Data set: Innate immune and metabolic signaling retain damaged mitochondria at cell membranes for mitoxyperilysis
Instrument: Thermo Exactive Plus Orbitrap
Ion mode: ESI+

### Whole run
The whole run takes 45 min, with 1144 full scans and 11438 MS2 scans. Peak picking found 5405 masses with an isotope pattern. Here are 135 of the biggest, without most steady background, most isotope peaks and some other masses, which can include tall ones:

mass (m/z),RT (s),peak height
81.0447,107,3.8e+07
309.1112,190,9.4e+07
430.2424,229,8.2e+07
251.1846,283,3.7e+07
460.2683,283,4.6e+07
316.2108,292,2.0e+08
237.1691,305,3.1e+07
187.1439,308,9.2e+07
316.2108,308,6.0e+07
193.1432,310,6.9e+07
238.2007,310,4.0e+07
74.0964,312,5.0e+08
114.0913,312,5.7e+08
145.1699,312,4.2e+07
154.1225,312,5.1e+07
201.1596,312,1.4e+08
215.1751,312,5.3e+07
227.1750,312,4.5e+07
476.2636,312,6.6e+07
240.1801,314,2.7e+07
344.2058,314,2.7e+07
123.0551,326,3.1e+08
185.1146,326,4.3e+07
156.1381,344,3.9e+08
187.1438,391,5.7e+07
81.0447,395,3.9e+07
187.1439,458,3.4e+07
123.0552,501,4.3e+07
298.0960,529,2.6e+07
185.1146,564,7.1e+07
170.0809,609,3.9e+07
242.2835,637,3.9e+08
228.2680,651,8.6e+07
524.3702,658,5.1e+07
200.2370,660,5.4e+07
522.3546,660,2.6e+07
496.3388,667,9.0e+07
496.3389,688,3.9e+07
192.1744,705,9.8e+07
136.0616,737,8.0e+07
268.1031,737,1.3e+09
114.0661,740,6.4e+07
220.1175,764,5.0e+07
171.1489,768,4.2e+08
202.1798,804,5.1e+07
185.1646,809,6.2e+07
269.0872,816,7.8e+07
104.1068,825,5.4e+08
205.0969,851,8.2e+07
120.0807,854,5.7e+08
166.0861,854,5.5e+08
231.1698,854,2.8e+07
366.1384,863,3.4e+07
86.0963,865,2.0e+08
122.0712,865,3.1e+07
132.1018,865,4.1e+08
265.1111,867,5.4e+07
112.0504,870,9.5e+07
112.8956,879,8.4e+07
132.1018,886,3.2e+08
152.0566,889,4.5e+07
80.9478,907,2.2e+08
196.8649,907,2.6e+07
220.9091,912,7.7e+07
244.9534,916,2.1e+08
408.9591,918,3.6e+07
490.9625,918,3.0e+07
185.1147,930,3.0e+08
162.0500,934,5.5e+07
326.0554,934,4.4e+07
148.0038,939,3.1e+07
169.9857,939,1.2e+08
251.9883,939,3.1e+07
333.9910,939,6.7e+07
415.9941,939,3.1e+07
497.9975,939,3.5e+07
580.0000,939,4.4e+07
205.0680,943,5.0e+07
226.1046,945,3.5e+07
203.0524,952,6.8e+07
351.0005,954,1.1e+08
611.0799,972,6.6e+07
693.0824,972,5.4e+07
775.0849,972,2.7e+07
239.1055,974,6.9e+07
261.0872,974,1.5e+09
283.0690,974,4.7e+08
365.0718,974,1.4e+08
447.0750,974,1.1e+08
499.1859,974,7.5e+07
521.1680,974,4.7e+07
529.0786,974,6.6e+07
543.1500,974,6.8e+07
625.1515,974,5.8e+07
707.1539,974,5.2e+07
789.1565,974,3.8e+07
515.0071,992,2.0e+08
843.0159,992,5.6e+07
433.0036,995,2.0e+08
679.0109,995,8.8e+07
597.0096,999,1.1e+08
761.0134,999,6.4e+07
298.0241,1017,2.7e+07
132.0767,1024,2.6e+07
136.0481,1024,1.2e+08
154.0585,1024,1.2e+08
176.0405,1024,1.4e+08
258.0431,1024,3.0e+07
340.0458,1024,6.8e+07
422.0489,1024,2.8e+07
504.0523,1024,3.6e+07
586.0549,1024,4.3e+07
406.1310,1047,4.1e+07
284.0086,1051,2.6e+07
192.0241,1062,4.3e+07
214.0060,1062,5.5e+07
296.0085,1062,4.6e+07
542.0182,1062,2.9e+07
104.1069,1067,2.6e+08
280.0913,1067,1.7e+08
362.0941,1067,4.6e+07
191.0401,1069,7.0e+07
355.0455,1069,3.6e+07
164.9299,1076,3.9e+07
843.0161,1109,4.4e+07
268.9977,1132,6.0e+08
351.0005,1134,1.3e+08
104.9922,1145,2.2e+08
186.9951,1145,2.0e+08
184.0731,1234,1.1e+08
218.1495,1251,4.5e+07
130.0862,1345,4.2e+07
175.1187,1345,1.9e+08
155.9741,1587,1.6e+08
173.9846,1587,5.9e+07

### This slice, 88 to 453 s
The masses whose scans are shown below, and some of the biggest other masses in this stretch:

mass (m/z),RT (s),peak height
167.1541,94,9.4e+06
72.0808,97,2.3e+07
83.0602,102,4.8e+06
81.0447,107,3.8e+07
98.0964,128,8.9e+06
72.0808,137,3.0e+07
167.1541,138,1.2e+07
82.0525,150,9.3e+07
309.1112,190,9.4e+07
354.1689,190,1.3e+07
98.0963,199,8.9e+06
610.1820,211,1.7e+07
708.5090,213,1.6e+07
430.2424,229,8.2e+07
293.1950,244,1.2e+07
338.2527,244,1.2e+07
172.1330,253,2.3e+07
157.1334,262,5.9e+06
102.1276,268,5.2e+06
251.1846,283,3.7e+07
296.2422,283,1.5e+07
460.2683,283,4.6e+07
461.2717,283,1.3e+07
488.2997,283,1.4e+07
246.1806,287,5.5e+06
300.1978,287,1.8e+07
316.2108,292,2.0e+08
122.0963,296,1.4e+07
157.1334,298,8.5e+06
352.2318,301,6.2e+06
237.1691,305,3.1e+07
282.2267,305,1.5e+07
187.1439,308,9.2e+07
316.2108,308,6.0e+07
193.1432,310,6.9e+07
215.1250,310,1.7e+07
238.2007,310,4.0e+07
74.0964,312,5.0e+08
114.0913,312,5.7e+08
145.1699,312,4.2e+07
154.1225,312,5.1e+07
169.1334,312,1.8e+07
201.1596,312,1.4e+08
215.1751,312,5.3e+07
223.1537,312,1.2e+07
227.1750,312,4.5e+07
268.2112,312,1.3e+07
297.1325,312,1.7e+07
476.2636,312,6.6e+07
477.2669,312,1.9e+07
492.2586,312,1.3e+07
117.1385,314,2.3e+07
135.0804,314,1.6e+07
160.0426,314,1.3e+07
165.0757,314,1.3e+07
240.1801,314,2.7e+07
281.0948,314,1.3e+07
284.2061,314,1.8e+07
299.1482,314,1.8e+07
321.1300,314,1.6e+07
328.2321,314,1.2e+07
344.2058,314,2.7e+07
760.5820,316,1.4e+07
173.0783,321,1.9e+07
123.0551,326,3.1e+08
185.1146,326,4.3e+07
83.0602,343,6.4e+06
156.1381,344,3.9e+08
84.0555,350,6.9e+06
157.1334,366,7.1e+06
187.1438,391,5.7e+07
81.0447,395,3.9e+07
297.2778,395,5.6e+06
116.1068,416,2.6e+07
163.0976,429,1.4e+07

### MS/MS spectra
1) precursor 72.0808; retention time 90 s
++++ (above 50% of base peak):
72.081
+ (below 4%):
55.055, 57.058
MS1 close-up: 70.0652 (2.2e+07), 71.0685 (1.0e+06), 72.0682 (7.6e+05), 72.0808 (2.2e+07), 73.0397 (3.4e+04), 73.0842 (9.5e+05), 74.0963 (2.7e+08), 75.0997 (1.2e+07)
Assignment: Ion formula C4H10N+; adduct and structure open. Confidence 1.00.
Fragment ions:
55.055 C4H7+ loss of NH3
72.081 precursor

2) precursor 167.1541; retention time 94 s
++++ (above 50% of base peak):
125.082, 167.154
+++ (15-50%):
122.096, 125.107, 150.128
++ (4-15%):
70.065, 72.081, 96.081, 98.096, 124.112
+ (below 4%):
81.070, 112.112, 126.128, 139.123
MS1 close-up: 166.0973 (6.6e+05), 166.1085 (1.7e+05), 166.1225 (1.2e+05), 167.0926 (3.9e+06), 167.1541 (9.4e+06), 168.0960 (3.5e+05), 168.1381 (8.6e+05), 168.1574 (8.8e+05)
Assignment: Ion formula probably C10H19N2+.

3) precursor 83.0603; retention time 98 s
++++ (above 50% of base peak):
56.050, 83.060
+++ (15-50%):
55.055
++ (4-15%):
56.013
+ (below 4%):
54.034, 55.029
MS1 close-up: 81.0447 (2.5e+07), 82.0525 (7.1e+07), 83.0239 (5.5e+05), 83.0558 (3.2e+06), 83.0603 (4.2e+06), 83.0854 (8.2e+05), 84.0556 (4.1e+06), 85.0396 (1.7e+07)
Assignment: Ion C4H7N2+, likely [M+H]+ of C4H6N2; structure open. Confidence 0.89. The spectrum may be mixed.
Fragment ions:
55.029 C2H3N2+ loss of C2H4
56.050 C3H6N+ loss of HCN
83.060 precursor
Chance of each structure for C4H6N2 [M+H]+:
Fomepizole, Cc1cn[nH]c1: 0.31
4-methylimidazole, Cc1cnc[nH]1: 0.15
2-Methylimidazole, Cc1ncc[nH]1: 0.07
not listed: 0.47

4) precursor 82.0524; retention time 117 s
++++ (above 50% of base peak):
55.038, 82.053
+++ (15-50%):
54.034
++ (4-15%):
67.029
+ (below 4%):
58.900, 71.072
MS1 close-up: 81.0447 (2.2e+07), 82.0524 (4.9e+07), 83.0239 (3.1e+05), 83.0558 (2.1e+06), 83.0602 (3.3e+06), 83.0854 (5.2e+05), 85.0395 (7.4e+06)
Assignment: Small ions: 67.029 C3H3N2+, 54.034 C3H4N+.

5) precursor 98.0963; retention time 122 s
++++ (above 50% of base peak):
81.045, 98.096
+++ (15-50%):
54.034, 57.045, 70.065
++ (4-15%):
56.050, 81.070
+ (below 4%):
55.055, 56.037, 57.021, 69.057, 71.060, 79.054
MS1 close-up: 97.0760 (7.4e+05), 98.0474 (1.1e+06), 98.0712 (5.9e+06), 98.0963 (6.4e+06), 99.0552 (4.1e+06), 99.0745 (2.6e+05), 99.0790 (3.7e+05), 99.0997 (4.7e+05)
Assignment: Ion C6H12N+, likely [M+H]+ of C6H11N; structure open. The spectrum may be mixed.

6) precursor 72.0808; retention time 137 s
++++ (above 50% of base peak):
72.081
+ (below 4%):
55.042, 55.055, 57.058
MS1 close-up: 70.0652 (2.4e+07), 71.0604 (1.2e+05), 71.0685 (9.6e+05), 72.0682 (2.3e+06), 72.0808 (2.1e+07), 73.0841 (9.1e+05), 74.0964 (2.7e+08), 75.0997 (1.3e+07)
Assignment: Ion C4H10N+, likely [M+H]+ of C4H9N; structure open. Confidence 0.86.
Fragment ions:
55.055 C4H7+ loss of NH3
72.081 precursor
Chance of each structure for C4H9N [M+H]+:
Pyrrolidine, C1CCNC1: 0.11
butan-1-imine, CCCC=N: 0.03
not listed: 0.86

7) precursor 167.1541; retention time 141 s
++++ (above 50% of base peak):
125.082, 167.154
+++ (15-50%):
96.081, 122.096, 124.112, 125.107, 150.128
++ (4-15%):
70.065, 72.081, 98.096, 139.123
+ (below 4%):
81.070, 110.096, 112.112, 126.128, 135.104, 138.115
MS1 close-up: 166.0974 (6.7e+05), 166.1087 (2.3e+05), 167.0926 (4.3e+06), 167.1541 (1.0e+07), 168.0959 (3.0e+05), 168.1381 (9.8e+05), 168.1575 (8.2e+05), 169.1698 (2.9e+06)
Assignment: Ion formula probably C10H19N2+. Confidence 0.86.
Fragment ions:
70.065 C4H8N+ loss of C6H11N
72.081 C4H10N+ loss of C6H9N
96.081 C6H10N+ loss of C4H9N
98.096 C6H12N+ loss of C4H7N
112.112 C7H14N+ loss of C3H5N
122.096 C8H12N+ loss of C2H7N
124.112 C8H14N+ loss of C2H5N
125.107 C7H13N2+ loss of C3H6
139.123 C8H15N2+ loss of C2H4
150.128 C10H16N+ loss of NH3
167.154 precursor

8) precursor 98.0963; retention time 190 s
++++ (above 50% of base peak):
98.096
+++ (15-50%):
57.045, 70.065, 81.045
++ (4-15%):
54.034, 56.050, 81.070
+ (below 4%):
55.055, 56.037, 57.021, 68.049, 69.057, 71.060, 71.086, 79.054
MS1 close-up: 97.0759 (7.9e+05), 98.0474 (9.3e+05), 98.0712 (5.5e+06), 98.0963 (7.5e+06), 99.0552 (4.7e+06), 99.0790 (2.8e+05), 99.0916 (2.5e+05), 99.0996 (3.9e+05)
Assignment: Ion C6H12N+, likely [M+H]+ of C6H11N; structure open.

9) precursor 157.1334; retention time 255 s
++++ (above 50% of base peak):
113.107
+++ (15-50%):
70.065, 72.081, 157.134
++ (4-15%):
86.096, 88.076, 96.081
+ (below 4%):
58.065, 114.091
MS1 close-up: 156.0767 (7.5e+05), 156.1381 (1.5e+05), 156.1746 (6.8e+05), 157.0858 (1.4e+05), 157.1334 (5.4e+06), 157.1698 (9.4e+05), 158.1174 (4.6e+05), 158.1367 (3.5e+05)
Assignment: Ion C8H17N2O+, likely [M+H]+ of C8H16N2O; structure open. Confidence 0.86.
Fragment ions:
70.065 C4H8N+ loss of C4H9NO
72.081 C4H10N+ loss of C4H7NO
86.096 C5H12N+ loss of C3H5NO
88.076 C4H10NO+ loss of C4H7N
96.081 C6H10N+ loss of C2H7NO
113.107 C6H13N2+ loss of C2H4O
157.134 precursor

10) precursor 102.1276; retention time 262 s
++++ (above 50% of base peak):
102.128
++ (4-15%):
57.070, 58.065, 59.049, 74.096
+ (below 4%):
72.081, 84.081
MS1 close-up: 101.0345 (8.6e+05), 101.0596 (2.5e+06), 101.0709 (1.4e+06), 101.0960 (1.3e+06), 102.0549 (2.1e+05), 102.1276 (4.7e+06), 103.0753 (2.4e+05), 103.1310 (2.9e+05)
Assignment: Tentatively Triethylamine, CCN(CC)CC (C6H15N, [M+H]+). Confidence 0.60.
Fragment ions:
57.070 C4H9+ loss of C2H7N
58.065 C3H8N+ loss of C3H8
72.081 C4H10N+ loss of C2H6
74.096 C4H12N+ loss of C2H4
102.128 precursor
Chance of each structure for C6H15N [M+H]+:
Triethylamine, CCN(CC)CC: 0.60
not listed: 0.40

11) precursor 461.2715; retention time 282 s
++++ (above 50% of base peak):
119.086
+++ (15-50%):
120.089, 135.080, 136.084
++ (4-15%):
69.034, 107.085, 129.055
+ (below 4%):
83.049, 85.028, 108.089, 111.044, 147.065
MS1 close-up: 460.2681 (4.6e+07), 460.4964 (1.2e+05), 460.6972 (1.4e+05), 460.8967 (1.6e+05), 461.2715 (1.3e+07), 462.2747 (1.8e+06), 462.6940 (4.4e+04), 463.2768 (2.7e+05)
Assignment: Small ions: 135.080 C9H11O+, 119.086 C9H11+, 107.085 C8H11+, 69.034 C4H5O+.

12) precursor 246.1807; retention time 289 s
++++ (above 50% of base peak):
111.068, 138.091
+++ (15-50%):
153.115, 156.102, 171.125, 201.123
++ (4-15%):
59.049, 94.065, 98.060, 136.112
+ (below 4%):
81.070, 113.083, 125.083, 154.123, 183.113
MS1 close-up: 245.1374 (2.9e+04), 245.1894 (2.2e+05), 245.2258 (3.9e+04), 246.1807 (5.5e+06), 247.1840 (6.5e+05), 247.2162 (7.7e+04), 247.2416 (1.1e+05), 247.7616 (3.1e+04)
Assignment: Losses from the precursor: C2H7N to 201.123. Candidate ion formulas, none certain: C11H24N3O3+, score 0.86. If right, neutral C11H23N3O3, [M+H]+. Assuming C11H24N3O3+: assigned ions: 201.123 C9H17N2O3+, 156.102 C8H14NO2+, 138.091 C8H12NO+, 136.112 C9H14N+, 98.060 C5H8NO+, 94.065 C6H8N+, 59.049 C3H7O+.

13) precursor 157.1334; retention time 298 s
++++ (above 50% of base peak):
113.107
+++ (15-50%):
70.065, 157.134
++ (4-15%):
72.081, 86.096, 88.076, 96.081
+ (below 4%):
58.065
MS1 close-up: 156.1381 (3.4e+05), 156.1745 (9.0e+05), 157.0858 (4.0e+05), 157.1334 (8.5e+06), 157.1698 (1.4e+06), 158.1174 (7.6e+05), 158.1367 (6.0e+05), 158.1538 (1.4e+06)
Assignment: Ion C8H17N2O+, likely [M+H]+ of C8H16N2O; structure open. Confidence 0.86.
Fragment ions:
70.065 C4H8N+ loss of C4H9NO
72.081 C4H10N+ loss of C4H7NO
86.096 C5H12N+ loss of C3H5NO
88.076 C4H10NO+ loss of C4H7N
96.081 C6H10N+ loss of C2H7NO
113.107 C6H13N2+ loss of C2H4O
157.134 precursor

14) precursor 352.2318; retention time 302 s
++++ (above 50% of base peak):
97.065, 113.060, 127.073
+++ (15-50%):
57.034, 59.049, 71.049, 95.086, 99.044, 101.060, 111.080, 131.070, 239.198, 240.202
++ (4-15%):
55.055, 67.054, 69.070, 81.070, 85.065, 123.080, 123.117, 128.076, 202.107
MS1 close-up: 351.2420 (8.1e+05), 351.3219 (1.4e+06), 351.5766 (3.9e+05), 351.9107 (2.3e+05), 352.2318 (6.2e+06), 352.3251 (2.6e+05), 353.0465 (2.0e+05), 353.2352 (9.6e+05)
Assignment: Ion formula probably C16H34NO7+. This spectrum alone may not be enough to confirm it. Confidence 0.66.
Fragment ions:
55.055 C4H7+
57.034 C3H5O+
59.049 C3H7O+
67.054 C5H7+
69.070 C5H9+
71.049 C4H7O+
81.070 C6H9+
85.065 C5H9O+
95.086 C7H11+
97.065 C6H9O+
99.044 C5H7O2+
101.060 C5H9O2+
111.080 C7H11O+
113.060 C6H9O2+
123.080 C8H11O+
123.117 C9H15+
131.070 C6H11O3+

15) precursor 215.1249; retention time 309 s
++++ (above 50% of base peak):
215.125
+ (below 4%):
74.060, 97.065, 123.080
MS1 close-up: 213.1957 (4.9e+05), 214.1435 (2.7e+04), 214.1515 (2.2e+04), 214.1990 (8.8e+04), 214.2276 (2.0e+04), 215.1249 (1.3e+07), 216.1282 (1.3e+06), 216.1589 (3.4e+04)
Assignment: Ion formula probably C9H20NaO4+. Another ion of the same compound would help confirm this. Confidence 0.71.
Fragment ions:
97.065 C6H9O+
123.080 C8H11O+
215.125 precursor

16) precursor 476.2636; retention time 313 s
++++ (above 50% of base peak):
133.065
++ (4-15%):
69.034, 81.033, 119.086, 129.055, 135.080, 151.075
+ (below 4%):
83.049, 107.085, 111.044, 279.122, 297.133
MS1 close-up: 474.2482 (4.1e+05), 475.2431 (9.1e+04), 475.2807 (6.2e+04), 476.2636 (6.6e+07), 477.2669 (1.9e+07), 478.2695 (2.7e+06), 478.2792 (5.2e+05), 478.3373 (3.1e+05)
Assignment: Ion formula probably C26H38NO7+. Confidence 0.52.
Fragment ions:
69.034 C4H5O+
81.033 C5H5O+
119.086 C9H11+
129.055 C6H9O3+
133.065 C9H9O+
135.080 C9H11O+
151.075 C9H11O2+

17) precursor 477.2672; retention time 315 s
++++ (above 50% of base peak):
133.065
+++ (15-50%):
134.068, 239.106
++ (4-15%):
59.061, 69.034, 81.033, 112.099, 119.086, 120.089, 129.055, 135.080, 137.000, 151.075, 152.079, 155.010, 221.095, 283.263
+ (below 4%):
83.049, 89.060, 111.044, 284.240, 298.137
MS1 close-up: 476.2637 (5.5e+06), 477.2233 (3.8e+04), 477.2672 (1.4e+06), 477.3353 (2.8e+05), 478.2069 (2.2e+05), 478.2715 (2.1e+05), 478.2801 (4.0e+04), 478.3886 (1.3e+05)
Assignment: Small ions: 135.080 C9H11O+, 129.055 C6H9O3+, 119.086 C9H11+, 69.034 C4H5O+, 59.061 C2H7N2+.

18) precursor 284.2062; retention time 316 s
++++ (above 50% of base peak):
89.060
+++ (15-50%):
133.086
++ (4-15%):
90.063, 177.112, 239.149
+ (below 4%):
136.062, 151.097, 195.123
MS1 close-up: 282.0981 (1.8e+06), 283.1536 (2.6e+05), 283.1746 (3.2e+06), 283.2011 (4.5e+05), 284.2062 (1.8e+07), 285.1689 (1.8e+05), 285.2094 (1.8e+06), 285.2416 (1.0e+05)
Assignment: Tentatively 3,6,9,12,15-Pentaoxaheptadecan-1-ol, CCOCCOCCOCCOCCOCCO (C12H26O6, [M+NH4]+). Confidence 0.54.
Fragment ions:
89.060 C4H9O2+
133.086 C6H13O3+
239.149 C10H23O6+ loss of C2H7N
Chance of each structure for C12H26O6 [M+NH4]+:
3,6,9,12,15-Pentaoxaheptadecan-1-ol, CCOCCOCCOCCOCCOCCO: 0.54
not listed: 0.46

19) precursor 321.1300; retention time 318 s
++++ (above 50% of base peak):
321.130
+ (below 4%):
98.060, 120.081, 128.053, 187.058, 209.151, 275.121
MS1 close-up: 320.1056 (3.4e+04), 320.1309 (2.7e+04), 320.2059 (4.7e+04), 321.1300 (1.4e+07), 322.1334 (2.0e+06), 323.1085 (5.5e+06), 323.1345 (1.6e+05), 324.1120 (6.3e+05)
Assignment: Small ions: 120.081 C8H10N+, 98.060 C5H8NO+.

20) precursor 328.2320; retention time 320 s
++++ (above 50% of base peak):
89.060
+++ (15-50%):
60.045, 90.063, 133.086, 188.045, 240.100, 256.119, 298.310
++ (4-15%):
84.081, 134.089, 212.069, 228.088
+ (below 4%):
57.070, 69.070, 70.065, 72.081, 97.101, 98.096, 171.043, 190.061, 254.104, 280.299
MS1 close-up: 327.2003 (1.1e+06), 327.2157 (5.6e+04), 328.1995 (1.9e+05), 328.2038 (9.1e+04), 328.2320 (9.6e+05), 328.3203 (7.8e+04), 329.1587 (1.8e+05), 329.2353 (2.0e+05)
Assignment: Ion formula C14H34NO7+; adduct and structure open. A better scan would help confirm this. Confidence 0.95.
Fragment ions:
89.060 C4H9O2+
133.086 C6H13O3+

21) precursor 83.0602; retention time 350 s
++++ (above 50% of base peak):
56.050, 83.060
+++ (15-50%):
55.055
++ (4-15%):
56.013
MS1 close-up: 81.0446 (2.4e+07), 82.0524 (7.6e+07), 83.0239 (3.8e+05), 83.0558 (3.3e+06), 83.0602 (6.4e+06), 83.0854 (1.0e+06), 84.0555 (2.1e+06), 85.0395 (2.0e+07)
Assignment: Ion C4H7N2+, likely [M+H]+ of C4H6N2; structure open. Confidence 0.77.
Fragment ions:
56.050 C3H6N+ loss of HCN
83.060 precursor
Chance of each structure for C4H6N2 [M+H]+:
Fomepizole, Cc1cn[nH]c1: 0.31
4-methylimidazole, Cc1cnc[nH]1: 0.07
1-Methylimidazole, Cn1ccnc1: 0.05
not listed: 0.57

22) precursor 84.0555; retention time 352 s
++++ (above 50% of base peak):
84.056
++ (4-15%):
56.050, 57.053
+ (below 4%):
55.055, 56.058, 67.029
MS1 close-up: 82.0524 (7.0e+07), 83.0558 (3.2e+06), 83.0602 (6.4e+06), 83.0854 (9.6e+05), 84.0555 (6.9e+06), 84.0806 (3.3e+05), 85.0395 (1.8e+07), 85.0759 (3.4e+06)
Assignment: Ion C3H6N3+, likely [M+H]+ of C3H5N3; structure open.

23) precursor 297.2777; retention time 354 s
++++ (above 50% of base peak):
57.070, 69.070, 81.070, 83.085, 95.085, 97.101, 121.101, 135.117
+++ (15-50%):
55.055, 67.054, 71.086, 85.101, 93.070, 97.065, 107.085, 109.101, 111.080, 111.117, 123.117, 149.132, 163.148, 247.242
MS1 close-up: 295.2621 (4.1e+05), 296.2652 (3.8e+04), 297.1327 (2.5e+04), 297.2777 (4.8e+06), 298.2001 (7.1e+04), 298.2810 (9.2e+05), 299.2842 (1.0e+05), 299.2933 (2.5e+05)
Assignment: Tentatively the lipid FA 18:1 methyl ester (C19H36O2, [M+H]+). Confidence 0.65.
Fragment ions:
55.055 C4H7+
57.070 C4H9+
67.054 C5H7+
69.070 C5H9+
71.086 C5H11+
81.070 C6H9+
83.085 C6H11+
85.101 C6H13+
93.070 C7H9+
95.085 C7H11+
97.065 C6H9O+
97.101 C7H13+
107.085 C8H11+
109.101 C8H13+
111.080 C7H11O+
111.117 C8H15+
121.101 C9H13+
123.117 C9H15+
135.117 C10H15+
149.132 C11H17+
163.148 C12H19+
247.242 C18H31+

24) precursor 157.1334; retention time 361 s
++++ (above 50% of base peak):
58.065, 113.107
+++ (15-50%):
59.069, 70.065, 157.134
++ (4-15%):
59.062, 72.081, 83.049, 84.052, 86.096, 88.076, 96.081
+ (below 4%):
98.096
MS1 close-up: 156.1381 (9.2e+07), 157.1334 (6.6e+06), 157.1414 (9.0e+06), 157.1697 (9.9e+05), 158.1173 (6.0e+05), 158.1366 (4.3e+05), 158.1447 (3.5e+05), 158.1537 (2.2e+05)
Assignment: Ion C8H17N2O+, likely [M+H]+ of C8H16N2O; structure open. Confidence 0.78. The spectrum may be mixed.
Fragment ions:
58.065 C3H8N+ loss of C5H9NO
70.065 C4H8N+ loss of C4H9NO
72.081 C4H10N+ loss of C4H7NO
83.049 C5H7O+ loss of C3H10N2
86.096 C5H12N+ loss of C3H5NO
88.076 C4H10NO+ loss of C4H7N
96.081 C6H10N+ loss of C2H7NO
113.107 C6H13N2+ loss of C2H4O
157.134 precursor

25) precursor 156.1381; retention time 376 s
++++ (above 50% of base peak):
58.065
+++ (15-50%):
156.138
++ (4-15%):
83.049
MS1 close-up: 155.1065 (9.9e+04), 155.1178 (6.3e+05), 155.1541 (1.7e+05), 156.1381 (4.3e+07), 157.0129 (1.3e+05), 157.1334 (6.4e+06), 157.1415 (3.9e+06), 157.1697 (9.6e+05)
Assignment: Likely Triacetonamine, CC1(C)CC(=O)CC(C)(C)N1 (C9H17NO, [M+H]+). Confidence 0.86. Class: Piperidines.
Fragment ions:
58.065 C3H8N+ loss of C6H10O
83.049 C5H7O+ loss of C4H11N
156.138 precursor
Chance of each structure for C9H17NO [M+H]+:
Triacetonamine, CC1(C)CC(=O)CC(C)(C)N1: 0.86
not listed: 0.14

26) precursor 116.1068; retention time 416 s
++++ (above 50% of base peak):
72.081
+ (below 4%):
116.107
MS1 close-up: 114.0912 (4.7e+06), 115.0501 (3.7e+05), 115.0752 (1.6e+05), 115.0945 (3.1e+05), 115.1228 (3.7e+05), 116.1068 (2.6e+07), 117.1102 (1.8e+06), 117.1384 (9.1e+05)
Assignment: Ion formula C6H14NO+; adduct and structure open. A better scan would help confirm this. Confidence 0.98.
Fragment ions:
72.081 C4H10N+ loss of C2H4O
116.107 precursor

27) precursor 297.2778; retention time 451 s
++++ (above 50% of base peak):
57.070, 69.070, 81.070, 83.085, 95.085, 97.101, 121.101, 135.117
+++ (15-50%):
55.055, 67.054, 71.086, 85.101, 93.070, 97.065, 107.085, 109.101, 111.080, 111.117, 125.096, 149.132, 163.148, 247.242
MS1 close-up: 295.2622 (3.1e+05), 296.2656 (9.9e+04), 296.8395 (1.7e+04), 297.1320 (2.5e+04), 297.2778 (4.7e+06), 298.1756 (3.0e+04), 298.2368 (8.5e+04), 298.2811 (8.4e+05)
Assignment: Tentatively the lipid FA 18:1 methyl ester (C19H36O2, [M+H]+). Confidence 0.65.
Fragment ions:
55.055 C4H7+
57.070 C4H9+
67.054 C5H7+
69.070 C5H9+
71.086 C5H11+
81.070 C6H9+
83.085 C6H11+
85.101 C6H13+
93.070 C7H9+
95.085 C7H11+
97.065 C6H9O+
97.101 C7H13+
107.085 C8H11+
109.101 C8H13+
111.080 C7H11O+
111.117 C8H15+
121.101 C9H13+
125.096 C8H13O+
135.117 C10H15+
149.132 C11H17+
163.148 C12H19+
247.242 C18H31+

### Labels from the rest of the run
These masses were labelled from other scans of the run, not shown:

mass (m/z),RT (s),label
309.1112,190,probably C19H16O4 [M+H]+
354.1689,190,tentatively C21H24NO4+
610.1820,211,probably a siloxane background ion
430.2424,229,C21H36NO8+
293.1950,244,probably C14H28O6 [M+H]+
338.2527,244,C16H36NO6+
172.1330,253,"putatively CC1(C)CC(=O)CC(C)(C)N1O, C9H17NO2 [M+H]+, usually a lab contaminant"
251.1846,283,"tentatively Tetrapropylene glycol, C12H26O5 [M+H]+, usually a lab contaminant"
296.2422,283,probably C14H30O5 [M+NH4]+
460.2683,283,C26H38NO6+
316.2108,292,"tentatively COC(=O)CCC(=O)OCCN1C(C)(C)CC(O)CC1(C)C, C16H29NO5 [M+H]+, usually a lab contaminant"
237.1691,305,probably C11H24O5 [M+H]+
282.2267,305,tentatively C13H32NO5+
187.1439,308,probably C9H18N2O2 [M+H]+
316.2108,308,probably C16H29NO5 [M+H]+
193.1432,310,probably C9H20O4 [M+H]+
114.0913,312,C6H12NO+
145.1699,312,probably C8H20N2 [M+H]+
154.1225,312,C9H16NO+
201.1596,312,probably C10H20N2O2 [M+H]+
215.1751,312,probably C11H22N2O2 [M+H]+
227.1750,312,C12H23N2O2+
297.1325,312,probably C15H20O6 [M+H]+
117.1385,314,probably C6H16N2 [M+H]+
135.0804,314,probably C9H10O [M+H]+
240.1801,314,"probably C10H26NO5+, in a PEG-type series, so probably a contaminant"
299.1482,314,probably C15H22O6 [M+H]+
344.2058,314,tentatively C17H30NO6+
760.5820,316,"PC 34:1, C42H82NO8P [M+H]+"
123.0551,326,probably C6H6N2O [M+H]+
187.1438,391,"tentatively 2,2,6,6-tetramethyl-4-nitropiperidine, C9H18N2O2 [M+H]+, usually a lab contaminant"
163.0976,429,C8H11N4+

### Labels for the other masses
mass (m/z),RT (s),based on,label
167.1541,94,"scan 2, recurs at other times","tentatively C10H19N2+ (perhaps background, or a peak's tail)"
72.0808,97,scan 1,C4H10N+
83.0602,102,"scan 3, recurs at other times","probably C4H6N2 [M+H]+ (the spectrum may be mixed) (perhaps background, or a peak's tail)"
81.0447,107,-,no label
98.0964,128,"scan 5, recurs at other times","probably C6H11N [M+H]+ (the spectrum may be mixed) (perhaps background, or a peak's tail)"
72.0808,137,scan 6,probably C4H9N [M+H]+
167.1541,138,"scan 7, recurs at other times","tentatively C10H19N2+ (perhaps background, or a peak's tail)"
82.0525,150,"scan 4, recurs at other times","no label (perhaps background, or a peak's tail)"
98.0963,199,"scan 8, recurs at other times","probably C6H11N [M+H]+ (perhaps background, or a peak's tail)"
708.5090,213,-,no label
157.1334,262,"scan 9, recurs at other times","probably C8H16N2O [M+H]+ (perhaps background, or a peak's tail)"
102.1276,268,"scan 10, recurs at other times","tentatively Triethylamine, C6H15N [M+H]+, usually a lab contaminant (perhaps background, or a peak's tail)"
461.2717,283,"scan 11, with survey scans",probably an isotope peak of 460.2683
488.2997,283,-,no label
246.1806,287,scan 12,no label
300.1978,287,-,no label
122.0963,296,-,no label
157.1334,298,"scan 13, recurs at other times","probably C8H16N2O [M+H]+ (perhaps background, or a peak's tail)"
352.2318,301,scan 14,tentatively C16H34NO7+
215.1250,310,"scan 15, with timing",probably [M+Na]+ of the molecule that gives 193.1432 (C9H20O4)
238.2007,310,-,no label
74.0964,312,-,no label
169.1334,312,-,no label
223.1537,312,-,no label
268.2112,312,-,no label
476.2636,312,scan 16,tentatively C26H38NO7+
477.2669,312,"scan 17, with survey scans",probably an isotope peak of 476.2636
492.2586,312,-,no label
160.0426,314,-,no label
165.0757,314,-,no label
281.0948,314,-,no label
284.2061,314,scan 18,"tentatively 3,6,9,12,15-Pentaoxaheptadecan-1-ol, C12H26O6 [M+NH4]+, usually a lab contaminant"
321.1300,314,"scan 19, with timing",probably [M+Na]+ of the molecule that gives 299.1482 (C15H22O6)
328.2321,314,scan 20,"probably C14H34NO7+, in a PEG-type series, so probably a contaminant"
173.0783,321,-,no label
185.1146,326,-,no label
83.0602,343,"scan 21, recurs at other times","probably C4H6N2 [M+H]+ (perhaps background, or a peak's tail)"
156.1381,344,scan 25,"likely Triacetonamine, C9H17NO [M+H]+, usually a lab contaminant"
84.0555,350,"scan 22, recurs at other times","probably C3H5N3 [M+H]+ (perhaps background, or a peak's tail)"
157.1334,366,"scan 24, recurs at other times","probably C8H16N2O [M+H]+ (the spectrum may be mixed) (perhaps background, or a peak's tail)"
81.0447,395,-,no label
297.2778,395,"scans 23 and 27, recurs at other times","tentatively FA 18:1 methyl ester, C19H36O2 [M+H]+ (perhaps background, or a peak's tail)"
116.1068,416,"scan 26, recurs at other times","probably C6H14NO+ (perhaps background, or a peak's tail)"

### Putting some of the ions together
- At 310 s, 2 masses probably come from one molecule, C9H20O4: 193.1432 [M+H]+ and 215.1250 [M+Na]+.
- At 314 s, 2 masses probably come from one molecule, C15H22O6: 299.1482 [M+H]+ and 321.1300 [M+Na]+.